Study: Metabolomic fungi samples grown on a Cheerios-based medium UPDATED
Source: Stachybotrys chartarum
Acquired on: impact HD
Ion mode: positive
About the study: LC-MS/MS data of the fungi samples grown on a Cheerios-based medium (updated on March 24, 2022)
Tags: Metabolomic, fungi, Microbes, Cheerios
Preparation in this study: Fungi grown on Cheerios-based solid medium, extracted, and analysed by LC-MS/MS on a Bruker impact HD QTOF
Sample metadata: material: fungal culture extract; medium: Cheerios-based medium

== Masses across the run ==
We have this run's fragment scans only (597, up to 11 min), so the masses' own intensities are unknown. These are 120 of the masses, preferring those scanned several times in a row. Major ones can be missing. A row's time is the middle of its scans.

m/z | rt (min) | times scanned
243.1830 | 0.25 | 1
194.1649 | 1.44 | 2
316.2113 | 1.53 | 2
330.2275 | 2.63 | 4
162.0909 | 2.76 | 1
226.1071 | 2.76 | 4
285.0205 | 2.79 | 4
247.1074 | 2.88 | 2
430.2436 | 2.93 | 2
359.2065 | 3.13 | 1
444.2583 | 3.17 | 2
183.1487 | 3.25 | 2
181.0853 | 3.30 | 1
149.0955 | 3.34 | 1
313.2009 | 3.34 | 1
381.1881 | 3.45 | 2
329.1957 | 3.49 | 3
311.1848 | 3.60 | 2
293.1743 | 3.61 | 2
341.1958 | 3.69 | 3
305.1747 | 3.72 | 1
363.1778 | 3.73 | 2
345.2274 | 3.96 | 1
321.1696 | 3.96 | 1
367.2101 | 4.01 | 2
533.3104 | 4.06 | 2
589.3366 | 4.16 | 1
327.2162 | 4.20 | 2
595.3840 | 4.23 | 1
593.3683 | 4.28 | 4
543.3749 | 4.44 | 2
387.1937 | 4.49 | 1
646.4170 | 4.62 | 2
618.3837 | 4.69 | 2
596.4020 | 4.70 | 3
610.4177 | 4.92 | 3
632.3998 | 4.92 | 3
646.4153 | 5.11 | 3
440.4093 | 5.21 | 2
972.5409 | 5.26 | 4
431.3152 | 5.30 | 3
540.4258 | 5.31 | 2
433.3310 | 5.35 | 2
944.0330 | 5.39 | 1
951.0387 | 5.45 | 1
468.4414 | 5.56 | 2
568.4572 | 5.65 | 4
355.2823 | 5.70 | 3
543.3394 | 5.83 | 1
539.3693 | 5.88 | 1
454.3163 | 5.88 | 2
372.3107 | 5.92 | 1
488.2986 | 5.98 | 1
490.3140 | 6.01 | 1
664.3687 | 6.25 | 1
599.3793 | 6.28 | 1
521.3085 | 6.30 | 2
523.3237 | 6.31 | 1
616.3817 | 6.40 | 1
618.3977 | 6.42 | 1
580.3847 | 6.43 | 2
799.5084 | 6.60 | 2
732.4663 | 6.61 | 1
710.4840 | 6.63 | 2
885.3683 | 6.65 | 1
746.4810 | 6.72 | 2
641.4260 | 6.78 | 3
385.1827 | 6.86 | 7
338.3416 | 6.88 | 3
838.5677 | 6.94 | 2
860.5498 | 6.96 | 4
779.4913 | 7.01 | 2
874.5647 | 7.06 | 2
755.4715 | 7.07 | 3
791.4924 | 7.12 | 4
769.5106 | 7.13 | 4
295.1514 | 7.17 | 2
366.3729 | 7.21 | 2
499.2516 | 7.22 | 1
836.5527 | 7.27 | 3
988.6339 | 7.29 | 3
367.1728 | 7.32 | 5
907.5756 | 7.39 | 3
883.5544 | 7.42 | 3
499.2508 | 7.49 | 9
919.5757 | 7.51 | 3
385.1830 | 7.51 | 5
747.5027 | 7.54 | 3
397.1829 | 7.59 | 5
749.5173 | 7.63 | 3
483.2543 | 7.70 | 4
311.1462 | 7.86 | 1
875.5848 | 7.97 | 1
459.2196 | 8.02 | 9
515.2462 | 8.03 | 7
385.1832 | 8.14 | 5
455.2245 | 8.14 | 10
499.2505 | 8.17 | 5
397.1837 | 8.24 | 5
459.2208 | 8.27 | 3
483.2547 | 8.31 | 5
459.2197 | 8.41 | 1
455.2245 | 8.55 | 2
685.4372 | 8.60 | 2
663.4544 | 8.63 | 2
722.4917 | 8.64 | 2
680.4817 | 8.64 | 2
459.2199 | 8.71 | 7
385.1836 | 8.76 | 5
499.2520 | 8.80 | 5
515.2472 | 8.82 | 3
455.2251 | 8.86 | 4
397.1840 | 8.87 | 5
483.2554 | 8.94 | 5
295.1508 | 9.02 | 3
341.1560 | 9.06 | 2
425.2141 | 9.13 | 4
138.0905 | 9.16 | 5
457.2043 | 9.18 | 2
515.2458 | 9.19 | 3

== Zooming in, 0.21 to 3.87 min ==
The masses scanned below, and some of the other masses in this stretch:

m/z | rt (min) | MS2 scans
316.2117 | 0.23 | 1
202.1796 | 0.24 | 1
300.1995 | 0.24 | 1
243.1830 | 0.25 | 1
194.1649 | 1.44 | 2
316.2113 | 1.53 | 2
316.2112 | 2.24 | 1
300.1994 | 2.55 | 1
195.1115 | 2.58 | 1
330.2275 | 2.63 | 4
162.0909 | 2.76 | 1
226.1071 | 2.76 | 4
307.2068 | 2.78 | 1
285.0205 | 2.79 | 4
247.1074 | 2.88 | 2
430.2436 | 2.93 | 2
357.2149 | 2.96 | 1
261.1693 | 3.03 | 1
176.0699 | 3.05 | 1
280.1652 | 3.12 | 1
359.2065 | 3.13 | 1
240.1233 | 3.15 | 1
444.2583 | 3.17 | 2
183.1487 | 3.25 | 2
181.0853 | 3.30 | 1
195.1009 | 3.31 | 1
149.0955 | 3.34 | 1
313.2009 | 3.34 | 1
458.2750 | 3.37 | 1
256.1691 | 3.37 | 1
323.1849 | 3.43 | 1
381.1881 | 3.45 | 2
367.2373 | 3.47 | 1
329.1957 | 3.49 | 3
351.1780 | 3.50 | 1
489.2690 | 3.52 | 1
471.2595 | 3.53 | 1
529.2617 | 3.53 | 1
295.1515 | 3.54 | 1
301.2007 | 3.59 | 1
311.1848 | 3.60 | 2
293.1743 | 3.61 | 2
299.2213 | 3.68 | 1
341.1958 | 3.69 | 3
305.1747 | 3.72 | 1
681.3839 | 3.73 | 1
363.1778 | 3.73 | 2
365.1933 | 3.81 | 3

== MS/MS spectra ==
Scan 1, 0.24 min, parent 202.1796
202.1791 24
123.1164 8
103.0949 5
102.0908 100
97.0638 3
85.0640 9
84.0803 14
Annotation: Neutral formula C11H23NO2 ([M+H]+); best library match 4-Hydroxy-1-(2-hydroxyethyl)-2,2,6,6-tetramethylpiperidine, SMILES CC1(C)CC(O)CC(C)(C)N1CCO.
Assigned peaks: 84.0803 C5H10N+ tetrahydropyridinium (piperidine type); 85.0640 C5H9O+; 102.0908 C5H12NO+; 123.1164 C9H15+; 202.1791 C11H24NO2+ (precursor)

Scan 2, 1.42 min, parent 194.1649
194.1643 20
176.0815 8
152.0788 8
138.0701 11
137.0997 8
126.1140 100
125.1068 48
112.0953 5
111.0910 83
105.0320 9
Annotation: Composition C11H20N3+; not identified further.
Assigned peaks: 111.0910 C6H11N2+; 125.1068 C7H13N2+; 194.1643 C11H20N3+ (precursor)

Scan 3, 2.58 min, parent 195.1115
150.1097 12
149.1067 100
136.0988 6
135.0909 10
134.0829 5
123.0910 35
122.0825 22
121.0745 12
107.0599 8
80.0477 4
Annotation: C10H15N2O2+; most likely C10H14N2O2 as [M+H]+. No structure assigned.
Chance of each structure for C10H14N2O2 [M+H]+: 4-(5,6-dimethylpyrazin-2-yl)butanoic acid, Cc1ncc(CCCC(=O)O)nc1C (10%); Cc1cnc(C)c(CCCC(=O)O)n1 (in silico) (7%); Cc1cnc(CCCC(=O)O)c(C)n1 (in silico) (4%); other (79%)
Assigned peaks: 107.0599 C6H7N2+; 122.0825 C7H10N2+•; 135.0909 C8H11N2+; 149.1067 C9H13N2+

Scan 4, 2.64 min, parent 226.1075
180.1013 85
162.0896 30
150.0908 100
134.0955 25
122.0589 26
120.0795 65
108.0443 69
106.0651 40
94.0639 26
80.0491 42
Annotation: C11H16NO4+; most likely C11H15NO4 as [M+H]+. No structure assigned.
Assigned peaks: 80.0491 C5H6N+; 94.0639 C6H8N+; 106.0651 C7H8N+; 108.0443 C6H6NO+; 120.0795 C8H10N+; 122.0589 C7H8NO+; 134.0955 C9H12N+; 150.0908 C9H12NO+; 180.1013 C10H14NO2+

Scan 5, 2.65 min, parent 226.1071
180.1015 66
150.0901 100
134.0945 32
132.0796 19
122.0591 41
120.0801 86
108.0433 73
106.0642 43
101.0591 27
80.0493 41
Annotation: C11H16NO4+; most likely C11H15NO4 as [M+H]+. No structure assigned.
Assigned peaks: 80.0493 C5H6N+; 101.0591 C5H9O2+; 106.0642 C7H8N+; 108.0433 C6H6NO+; 120.0801 C8H10N+; 122.0591 C7H8NO+; 132.0796 C9H10N+; 150.0901 C9H12NO+; 180.1015 C10H14NO2+

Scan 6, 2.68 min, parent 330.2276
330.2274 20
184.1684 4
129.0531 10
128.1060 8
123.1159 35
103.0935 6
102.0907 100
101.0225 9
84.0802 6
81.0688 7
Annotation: C17H32NO5+; most likely C17H31NO5 as [M+H]+. No structure assigned.
Chance of each structure for C17H31NO5 [M+H]+: CCOC(=O)CCC(=O)OC1CC(C)(C)N(CCO)C(C)(C)C1 (in silico) (20%); CCOC(=O)CCC(=O)OC(C)N1C(C)(C)CC(O)CC1(C)C (3%); other (77%)
Assigned peaks: 81.0688 C6H9+; 84.0802 C5H10N+; 101.0225 C4H5O3+; 102.0907 C5H12NO+; 123.1159 C9H15+; 128.1060 C7H14NO+; 129.0531 C6H9O3+; 184.1684 C11H22NO+; 330.2274 C17H32NO5+ (precursor)

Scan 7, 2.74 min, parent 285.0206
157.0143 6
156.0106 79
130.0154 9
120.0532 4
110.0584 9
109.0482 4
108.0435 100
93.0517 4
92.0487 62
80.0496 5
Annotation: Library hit: Sulfachloropyridazine; C10H9ClN4O2S; [M+H]+; Nc1ccc(S(=O)(=O)Nc2ccc(Cl)nn2)cc1.
Assigned peaks: 80.0496 C5H6N+; 92.0487 C6H6N+; 108.0435 C6H6NO+; 130.0154 C4H5ClN3+; 156.0106 C6H6NO2S+

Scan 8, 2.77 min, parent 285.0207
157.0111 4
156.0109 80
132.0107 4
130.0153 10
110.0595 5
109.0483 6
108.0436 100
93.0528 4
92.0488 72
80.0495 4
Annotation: Sulfachloropyridazine, C10H9ClN4O2S, [M+H]+, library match (level 2). SMILES c1(NS(=O)(=O)c2ccc(N)cc2)ccc(Cl)nn1.
Assigned peaks: 80.0495 C5H6N+; 92.0488 C6H6N+; 108.0436 C6H6NO+; 110.0595 C6H8NO+; 130.0153 C4H5ClN3+; 156.0109 C6H6NO2S+

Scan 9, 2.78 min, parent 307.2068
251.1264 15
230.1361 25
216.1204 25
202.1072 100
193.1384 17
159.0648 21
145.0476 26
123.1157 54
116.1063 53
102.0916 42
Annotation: No formula scored well. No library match.

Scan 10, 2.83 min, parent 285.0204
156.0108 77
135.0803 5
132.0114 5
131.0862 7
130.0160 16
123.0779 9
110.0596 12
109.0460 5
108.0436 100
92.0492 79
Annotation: [M+H]+, C10H9ClN4O2S, Nc1ccc(S(=O)(=O)Nc2ccc(Cl)nn2)cc1, Sulfachloropyridazine [level 2].
Assigned peaks: 92.0492 C6H6N+; 108.0436 C6H6NO+; 110.0596 C6H8NO+; 130.0160 C4H5ClN3+; 156.0108 C6H6NO2S+

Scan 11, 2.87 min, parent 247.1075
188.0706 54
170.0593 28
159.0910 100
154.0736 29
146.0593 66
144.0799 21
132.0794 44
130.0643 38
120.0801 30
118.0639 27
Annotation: [M+H]+ of C13H14N2O3. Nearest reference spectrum N-Acetyltryptophan, CC(=O)NC(Cc1c[nH]c2ccccc12)C(=O)O; the fit is partial, so an isomer is as likely.
Assigned peaks: 118.0639 C8H8N+; 130.0643 C9H8N+; 132.0794 C9H10N+; 144.0799 C10H10N+; 146.0593 C9H8NO+; 159.0910 C10H11N2+; 170.0593 C11H8NO+; 188.0706 C11H10NO2+

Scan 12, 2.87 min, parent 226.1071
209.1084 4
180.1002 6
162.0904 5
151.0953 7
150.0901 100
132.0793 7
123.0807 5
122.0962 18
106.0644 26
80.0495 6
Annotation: C11H16NO4+; most likely C11H15NO4 as [M+H]+. No structure assigned.
Chance of each structure for C11H15NO4 [M+H]+: O=C(O)CCCCn1cccc1C(=O)CO (in silico) (13%); other (87%)
Assigned peaks: 80.0495 C5H6N+; 106.0644 C7H8N+; 122.0962 C8H12N+; 132.0793 C9H10N+; 150.0901 C9H12NO+; 162.0904 C10H12NO+; 180.1002 C10H14NO2+

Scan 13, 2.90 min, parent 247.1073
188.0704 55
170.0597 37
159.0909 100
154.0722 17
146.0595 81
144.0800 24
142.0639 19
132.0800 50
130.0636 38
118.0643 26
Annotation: Neutral formula C13H14N2O3 ([M+H]+); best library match N-Acetyltryptophan, SMILES c1ccc2c(CC(NC(C)=O)C(=O)O)c[nH]c2c1.
Assigned peaks: 118.0643 C8H8N+; 132.0800 C9H10N+; 142.0639 C10H8N+; 144.0800 C10H10N+; 146.0595 C9H8NO+; 159.0909 C10H11N2+ tryptophan immonium; 170.0597 C11H8NO+; 188.0704 C11H10NO2+

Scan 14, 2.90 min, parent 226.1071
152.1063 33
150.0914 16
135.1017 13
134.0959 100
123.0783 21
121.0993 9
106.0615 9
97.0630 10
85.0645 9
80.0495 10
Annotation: C11H16NO4+; most likely C11H15NO4 as [M+H]+. No structure assigned.
Assigned peaks: 80.0495 C5H6N+; 85.0645 C5H9O+; 134.0959 C9H12N+; 150.0914 C9H12NO+; 152.1063 C9H14NO+

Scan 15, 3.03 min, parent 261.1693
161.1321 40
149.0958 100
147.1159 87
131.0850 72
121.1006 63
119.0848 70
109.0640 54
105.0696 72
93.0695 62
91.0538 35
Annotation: Tentative composition C13H25O5+.
Assigned peaks: 91.0538 C7H7+; 93.0695 C7H9+; 105.0696 C8H9+; 109.0640 C7H9O+; 119.0848 C9H11+; 121.1006 C9H13+; 131.0850 C10H11+; 147.1159 C11H15+; 149.0958 C10H13O+; 161.1321 C12H17+

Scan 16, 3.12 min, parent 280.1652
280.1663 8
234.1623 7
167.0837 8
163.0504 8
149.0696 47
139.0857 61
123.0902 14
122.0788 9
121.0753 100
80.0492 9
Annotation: C14H22N3O3+; most likely C14H21N3O3 as [M+H]+. No structure assigned.
Chance of each structure for C14H21N3O3 [M+H]+: Cc1nc(C)c(C(=O)NC(CC(C)C)C(=O)O)nc1C (6%); CCC(C)C(NC(=O)c1nc(C)c(C)nc1C)C(=O)O (4%); other (90%)
Assigned peaks: 80.0492 C5H6N+; 121.0753 C7H9N2+; 139.0857 C7H11N2O+; 149.0696 C8H9N2O+; 163.0504 C8H7N2O2+; 280.1663 C14H22N3O3+ (precursor)

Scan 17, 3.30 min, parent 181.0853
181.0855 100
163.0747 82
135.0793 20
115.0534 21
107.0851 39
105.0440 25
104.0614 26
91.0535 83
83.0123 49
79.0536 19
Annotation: C10H13O3+; most likely C10H12O3 as [M+H]+. No structure assigned.
Chance of each structure for C10H12O3 [M+H]+: desmethylnectriapyrone, CC=C(C)c1cc(O)c(C)c(=O)o1 (21%); 6-ethyl-2,4-dihydroxy-3-methylbenzaldehyde, CCc1cc(O)c(C)c(O)c1C=O (5%); other (74%)
Assigned peaks: 79.0536 C6H7+; 83.0123 C4H3O2+; 91.0535 C7H7+; 104.0614 C8H8+•; 107.0851 C8H11+; 115.0534 C9H7+; 135.0793 C9H11O+; 163.0747 C10H11O2+; 181.0855 C10H13O3+ (precursor)

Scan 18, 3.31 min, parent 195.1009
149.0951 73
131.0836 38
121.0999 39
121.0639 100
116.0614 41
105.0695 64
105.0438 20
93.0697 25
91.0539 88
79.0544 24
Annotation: C11H15O3+; most likely C11H14O3 as [M+H]+. No structure assigned.
Assigned peaks: 79.0544 C6H7+; 91.0539 C7H7+; 93.0697 C7H9+; 105.0695 C8H9+; 116.0614 C9H8+•; 121.0639 C8H9O+; 121.0999 C9H13+; 149.0951 C10H13O+

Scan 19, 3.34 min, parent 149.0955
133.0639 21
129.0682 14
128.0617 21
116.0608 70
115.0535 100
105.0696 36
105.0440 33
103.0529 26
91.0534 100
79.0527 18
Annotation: Composition C10H13O+; not identified further.
Assigned peaks: 91.0534 C7H7+; 103.0529 C8H7+; 105.0696 C8H9+; 115.0535 C9H7+; 116.0608 C9H8+•; 133.0639 C9H9O+

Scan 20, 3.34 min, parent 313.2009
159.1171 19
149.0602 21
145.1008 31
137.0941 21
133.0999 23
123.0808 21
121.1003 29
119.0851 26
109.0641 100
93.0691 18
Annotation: C17H29O5+; most likely C17H28O5 as [M+H]+. No structure assigned.
Assigned peaks: 93.0691 C7H9+; 109.0641 C7H9O+; 119.0851 C9H11+; 121.1003 C9H13+; 133.0999 C10H13+; 145.1008 C11H13+; 149.0602 C9H9O2+; 159.1171 C12H15+

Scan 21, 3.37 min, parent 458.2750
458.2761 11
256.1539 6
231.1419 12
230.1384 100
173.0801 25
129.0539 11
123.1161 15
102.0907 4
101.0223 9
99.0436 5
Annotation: C23H40NO8+; most likely C23H39NO8 as [M+H]+. No structure assigned.
Chance of each structure for C23H39NO8 [M+H]+: CCOC(=O)CCC(=O)OCCN1C(C)(C)CC(OC(=O)CCC(=O)OCC)CC1(C)C (in silico) (22%); other (78%)
Assigned peaks: 99.0436 C5H7O2+; 101.0223 C4H5O3+; 102.0907 C5H12NO+; 123.1161 C9H15+; 129.0539 C6H9O3+; 173.0801 C8H13O4+; 230.1384 C11H20NO4+; 256.1539 C13H22NO4+; 458.2761 C23H40NO8+ (precursor)

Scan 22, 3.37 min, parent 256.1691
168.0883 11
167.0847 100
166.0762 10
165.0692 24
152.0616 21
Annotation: Composition C17H22NO+; not identified further.
Assigned peaks: 152.0616 C12H8+•; 167.0847 C13H11+

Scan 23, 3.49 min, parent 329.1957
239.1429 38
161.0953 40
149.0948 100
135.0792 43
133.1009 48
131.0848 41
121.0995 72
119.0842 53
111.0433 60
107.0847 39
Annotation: Tentative composition C17H29O6+.
Assigned peaks: 107.0847 C8H11+; 111.0433 C6H7O2+; 119.0842 C9H11+; 131.0848 C10H11+; 133.1009 C10H13+; 135.0792 C9H11O+; 149.0948 C10H13O+; 161.0953 C11H13O+; 239.1429 C17H19O+

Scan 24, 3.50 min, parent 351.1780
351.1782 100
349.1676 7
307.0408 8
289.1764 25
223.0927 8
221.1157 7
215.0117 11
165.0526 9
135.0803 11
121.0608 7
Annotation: Tentative composition C19H27O6+. A better scan would help confirm this.

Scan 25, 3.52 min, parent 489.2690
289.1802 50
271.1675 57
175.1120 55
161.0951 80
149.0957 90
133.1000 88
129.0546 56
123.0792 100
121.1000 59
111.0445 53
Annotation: Low-mass fragments fit 111.0445 C6H7O2+. No formula scored well. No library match.

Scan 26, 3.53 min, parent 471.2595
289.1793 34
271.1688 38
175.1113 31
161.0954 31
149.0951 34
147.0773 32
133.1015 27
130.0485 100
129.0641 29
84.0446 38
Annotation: Low-mass fragments fit 133.1015 C10H13+, 84.0446 C4H6NO+. No formula scored well. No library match.

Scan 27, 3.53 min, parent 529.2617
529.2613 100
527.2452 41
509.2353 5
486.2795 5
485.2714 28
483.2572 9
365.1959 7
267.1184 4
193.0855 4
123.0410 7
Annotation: Neutral losses: CO2 to 485.2714, CH2O2 to 483.2572. No formula scored well. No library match.

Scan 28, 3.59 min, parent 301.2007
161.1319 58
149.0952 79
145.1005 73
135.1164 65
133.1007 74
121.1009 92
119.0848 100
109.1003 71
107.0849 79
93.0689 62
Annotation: C16H29O5+; most likely C16H28O5 as [M+H]+. No structure assigned.
Assigned peaks: 93.0689 C7H9+; 107.0849 C8H11+; 109.1003 C8H13+; 119.0848 C9H11+; 121.1009 C9H13+; 133.1007 C10H13+; 135.1164 C10H15+; 145.1005 C11H13+; 149.0952 C10H13O+; 161.1319 C12H17+

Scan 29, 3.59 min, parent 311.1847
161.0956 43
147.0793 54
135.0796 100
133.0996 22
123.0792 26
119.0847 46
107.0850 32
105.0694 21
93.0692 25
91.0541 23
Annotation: Composition C17H27O5+; not identified further.
Assigned peaks: 91.0541 C7H7+; 93.0692 C7H9+; 105.0694 C8H9+; 107.0850 C8H11+; 119.0847 C9H11+; 135.0796 C9H11O+; 147.0793 C10H11O+; 161.0956 C11H13O+

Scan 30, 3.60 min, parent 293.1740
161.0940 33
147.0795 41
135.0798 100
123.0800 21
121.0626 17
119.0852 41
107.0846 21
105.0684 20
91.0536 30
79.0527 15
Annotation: Composition C17H25O4+; not identified further.
Assigned peaks: 91.0536 C7H7+; 107.0846 C8H11+; 119.0852 C9H11+; 135.0798 C9H11O+; 147.0795 C10H11O+

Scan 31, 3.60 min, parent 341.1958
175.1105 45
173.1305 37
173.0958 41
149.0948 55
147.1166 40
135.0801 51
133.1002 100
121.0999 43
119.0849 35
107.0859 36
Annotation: C18H29O6+; most likely C18H28O6 as [M+H]+. No structure assigned.
Assigned peaks: 107.0859 C8H11+; 119.0849 C9H11+; 121.0999 C9H13+; 133.1002 C10H13+; 135.0801 C9H11O+; 147.1166 C11H15+; 149.0948 C10H13O+; 173.0958 C12H13O+; 175.1105 C12H15O+

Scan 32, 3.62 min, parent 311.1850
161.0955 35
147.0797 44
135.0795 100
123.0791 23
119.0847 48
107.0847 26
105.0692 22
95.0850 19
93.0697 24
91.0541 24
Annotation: Composition C17H27O5+; not identified further.
Assigned peaks: 91.0541 C7H7+; 93.0697 C7H9+; 95.0850 C7H11+; 105.0692 C8H9+; 107.0847 C8H11+; 119.0847 C9H11+; 135.0795 C9H11O+; 147.0797 C10H11O+; 161.0955 C11H13O+

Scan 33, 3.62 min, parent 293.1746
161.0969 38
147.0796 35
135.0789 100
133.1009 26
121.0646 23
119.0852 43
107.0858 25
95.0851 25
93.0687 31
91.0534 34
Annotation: Composition C17H25O4+; not identified further.
Assigned peaks: 91.0534 C7H7+; 93.0687 C7H9+; 95.0851 C7H11+; 107.0858 C8H11+; 119.0852 C9H11+; 121.0646 C8H9O+; 133.1009 C10H13+; 135.0789 C9H11O+; 147.0796 C10H11O+; 161.0969 C11H13O+

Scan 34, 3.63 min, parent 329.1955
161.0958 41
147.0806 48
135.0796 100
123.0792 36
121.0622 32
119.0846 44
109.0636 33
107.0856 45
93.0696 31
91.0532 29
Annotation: C17H29O6+; most likely C17H28O6 as [M+H]+. No structure assigned.
Assigned peaks: 91.0532 C7H7+; 93.0696 C7H9+; 107.0856 C8H11+; 109.0636 C7H9O+; 119.0846 C9H11+; 135.0796 C9H11O+; 147.0806 C10H11O+; 161.0958 C11H13O+

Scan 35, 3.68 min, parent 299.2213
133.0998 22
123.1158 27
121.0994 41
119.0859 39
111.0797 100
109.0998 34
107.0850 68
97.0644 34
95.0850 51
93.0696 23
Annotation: Composition C17H31O4+; not identified further.
Assigned peaks: 93.0696 C7H9+; 95.0850 C7H11+; 97.0644 C6H9O+; 107.0850 C8H11+; 109.0998 C8H13+; 111.0797 C7H11O+; 119.0859 C9H11+; 123.1158 C9H15+; 133.0998 C10H13+

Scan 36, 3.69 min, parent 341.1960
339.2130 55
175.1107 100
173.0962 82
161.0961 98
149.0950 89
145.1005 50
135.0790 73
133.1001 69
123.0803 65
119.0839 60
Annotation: C18H29O6+; most likely C18H28O6 as [M+H]+. No structure assigned.
Assigned peaks: 133.1001 C10H13+; 135.0790 C9H11O+; 145.1005 C11H13+; 149.0950 C10H13O+; 161.0961 C11H13O+; 173.0962 C12H13O+; 175.1107 C12H15O+

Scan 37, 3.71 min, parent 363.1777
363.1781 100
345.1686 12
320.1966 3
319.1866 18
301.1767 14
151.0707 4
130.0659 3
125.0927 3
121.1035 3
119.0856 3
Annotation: Elutes with scan 31, and the two masses fit one molecule, C18H28O6, as [M+H]+ there and [M+Na]+ here. The ion is then C18H28NaO6+.
Assigned peaks: 119.0856 C9H11+; 125.0927 C6H14NaO+; 301.1767 C17H26NaO3+; 319.1866 C17H28NaO4+; 345.1686 C18H26NaO5+; 363.1781 C18H28NaO6+ (precursor)

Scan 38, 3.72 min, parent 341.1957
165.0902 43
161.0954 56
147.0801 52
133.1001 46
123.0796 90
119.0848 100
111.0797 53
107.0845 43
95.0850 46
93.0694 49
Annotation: Tentative composition C18H29O6+.
Assigned peaks: 93.0694 C7H9+; 95.0850 C7H11+; 107.0845 C8H11+; 111.0797 C7H11O+; 119.0848 C9H11+; 133.1001 C10H13+; 147.0801 C10H11O+; 161.0954 C11H13O+; 165.0902 C10H13O2+

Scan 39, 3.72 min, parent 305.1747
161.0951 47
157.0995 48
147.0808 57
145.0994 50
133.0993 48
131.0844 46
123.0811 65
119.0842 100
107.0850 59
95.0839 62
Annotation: Composition C18H25O4+; not identified further.
Assigned peaks: 107.0850 C8H11+; 119.0842 C9H11+; 131.0844 C10H11+; 147.0808 C10H11O+; 161.0951 C11H13O+

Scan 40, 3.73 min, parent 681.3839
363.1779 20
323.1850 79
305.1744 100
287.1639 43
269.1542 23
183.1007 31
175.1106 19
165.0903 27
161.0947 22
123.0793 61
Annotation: Elutes with scan 31, and together they fit one molecule, C18H28O6, as [M+H]+ there and [2M+H]+ here. The ion is then C36H57O12+.
Assigned peaks: 161.0947 C11H13O+; 165.0903 C10H13O2+; 175.1106 C12H15O+; 183.1007 C10H15O3+; 269.1542 C18H21O2+; 287.1639 C18H23O3+; 305.1744 C18H25O4+; 323.1850 C18H27O5+; 363.1779 C20H27O6+

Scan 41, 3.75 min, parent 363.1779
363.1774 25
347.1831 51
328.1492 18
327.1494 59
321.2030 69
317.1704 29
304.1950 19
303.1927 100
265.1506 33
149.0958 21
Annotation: Appears at about the same time as scan 31, and the two masses fit one molecule, C18H28O6, as [M+H]+ there and [M+Na]+ here. That would make the ion C18H28NaO6+.
Assigned peaks: 149.0958 C10H13O+; 317.1704 C17H26NaO4+; 363.1774 C18H28NaO6+ (precursor)

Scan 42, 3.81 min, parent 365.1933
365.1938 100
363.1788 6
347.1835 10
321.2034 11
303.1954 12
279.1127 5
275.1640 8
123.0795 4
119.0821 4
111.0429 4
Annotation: Tentative composition C18H30NaO6+. A better scan would help confirm this.
Assigned peaks: 111.0429 C6H7O2+; 275.1640 C17H23O3+; 321.2034 C17H30NaO4+; 347.1835 C18H28NaO5+; 365.1938 C18H30NaO6+ (precursor)

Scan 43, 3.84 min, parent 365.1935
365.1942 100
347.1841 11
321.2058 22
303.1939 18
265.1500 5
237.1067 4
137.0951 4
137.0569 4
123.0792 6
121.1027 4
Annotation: Tentative composition C18H30NaO6+. A better scan would help confirm this.
Assigned peaks: 137.0569 C6H10NaO2+; 137.0951 C9H13O+; 303.1939 C17H28NaO3+; 347.1841 C18H28NaO5+; 365.1942 C18H30NaO6+ (precursor)

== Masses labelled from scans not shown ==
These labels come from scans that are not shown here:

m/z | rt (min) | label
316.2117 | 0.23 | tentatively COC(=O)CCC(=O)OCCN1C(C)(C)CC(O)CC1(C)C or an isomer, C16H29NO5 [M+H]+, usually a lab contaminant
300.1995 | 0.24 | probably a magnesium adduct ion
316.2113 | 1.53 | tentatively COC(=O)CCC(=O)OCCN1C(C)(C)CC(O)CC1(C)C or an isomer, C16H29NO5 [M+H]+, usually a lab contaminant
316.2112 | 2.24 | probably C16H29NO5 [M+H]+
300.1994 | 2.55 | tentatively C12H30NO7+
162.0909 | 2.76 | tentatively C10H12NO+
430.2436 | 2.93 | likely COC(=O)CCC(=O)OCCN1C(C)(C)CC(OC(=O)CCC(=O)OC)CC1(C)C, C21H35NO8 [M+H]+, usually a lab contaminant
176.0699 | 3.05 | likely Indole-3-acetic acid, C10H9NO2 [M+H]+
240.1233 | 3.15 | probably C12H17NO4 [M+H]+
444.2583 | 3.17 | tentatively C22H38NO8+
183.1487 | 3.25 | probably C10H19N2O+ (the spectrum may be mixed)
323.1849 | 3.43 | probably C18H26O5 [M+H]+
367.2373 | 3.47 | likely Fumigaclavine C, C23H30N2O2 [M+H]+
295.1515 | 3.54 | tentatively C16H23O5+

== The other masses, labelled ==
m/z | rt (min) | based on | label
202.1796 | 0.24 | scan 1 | putatively 4-Hydroxy-1-(2-hydroxyethyl)-2,2,6,6-tetramethylpiperidine, C11H23NO2 [M+H]+, usually a lab contaminant
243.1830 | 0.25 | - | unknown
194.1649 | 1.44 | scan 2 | C11H20N3+
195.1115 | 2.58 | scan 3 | probably C10H14N2O2 [M+H]+
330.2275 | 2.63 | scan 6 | probably C17H31NO5 [M+H]+
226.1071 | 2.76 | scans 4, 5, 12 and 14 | probably C11H15NO4 [M+H]+
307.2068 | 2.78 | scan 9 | unknown
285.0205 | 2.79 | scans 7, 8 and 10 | putatively Sulfachloropyridazine, C10H9ClN4O2S [M+H]+, often an added standard
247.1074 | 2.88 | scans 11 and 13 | putatively N-Acetyltryptophan, C13H14N2O3 [M+H]+
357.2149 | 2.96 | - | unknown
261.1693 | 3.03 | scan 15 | tentatively C13H25O5+
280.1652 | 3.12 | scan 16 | probably C14H21N3O3 [M+H]+
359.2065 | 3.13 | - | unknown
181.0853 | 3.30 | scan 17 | probably C10H12O3 [M+H]+
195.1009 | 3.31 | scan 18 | probably C11H14O3 [M+H]+
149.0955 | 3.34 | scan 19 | C10H13O+
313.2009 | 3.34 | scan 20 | probably C17H28O5 [M+H]+
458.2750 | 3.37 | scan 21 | probably C23H39NO8 [M+H]+
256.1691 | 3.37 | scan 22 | C17H22NO+
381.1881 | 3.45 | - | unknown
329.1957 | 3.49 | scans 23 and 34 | probably C17H28O6 [M+H]+
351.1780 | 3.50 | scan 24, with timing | tentatively C19H27O6+, though it may just be [M+Na]+ of the molecule that gives 329.1957 (C17H28O6)
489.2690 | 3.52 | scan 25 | unknown
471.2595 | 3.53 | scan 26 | unknown
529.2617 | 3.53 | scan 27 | unknown
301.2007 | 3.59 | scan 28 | probably C16H28O5 [M+H]+
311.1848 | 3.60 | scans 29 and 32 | C17H27O5+
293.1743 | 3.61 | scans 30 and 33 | C17H25O4+
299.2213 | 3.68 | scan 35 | C17H31O4+
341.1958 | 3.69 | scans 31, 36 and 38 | probably C18H28O6 [M+H]+
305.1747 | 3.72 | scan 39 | C18H25O4+
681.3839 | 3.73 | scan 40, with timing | probably [2M+H]+ of the molecule that gives 341.1958 (C18H28O6)
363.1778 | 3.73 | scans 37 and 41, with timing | probably [M+Na]+ of the molecule that gives 341.1958 (C18H28O6)
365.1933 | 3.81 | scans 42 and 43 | tentatively C18H30NaO6+

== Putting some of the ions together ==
- At 3.69 min, 3 masses probably come from one molecule, C18H28O6: 341.1958 [M+H]+, 363.1778 [M+Na]+ and 681.3839 [2M+H]+.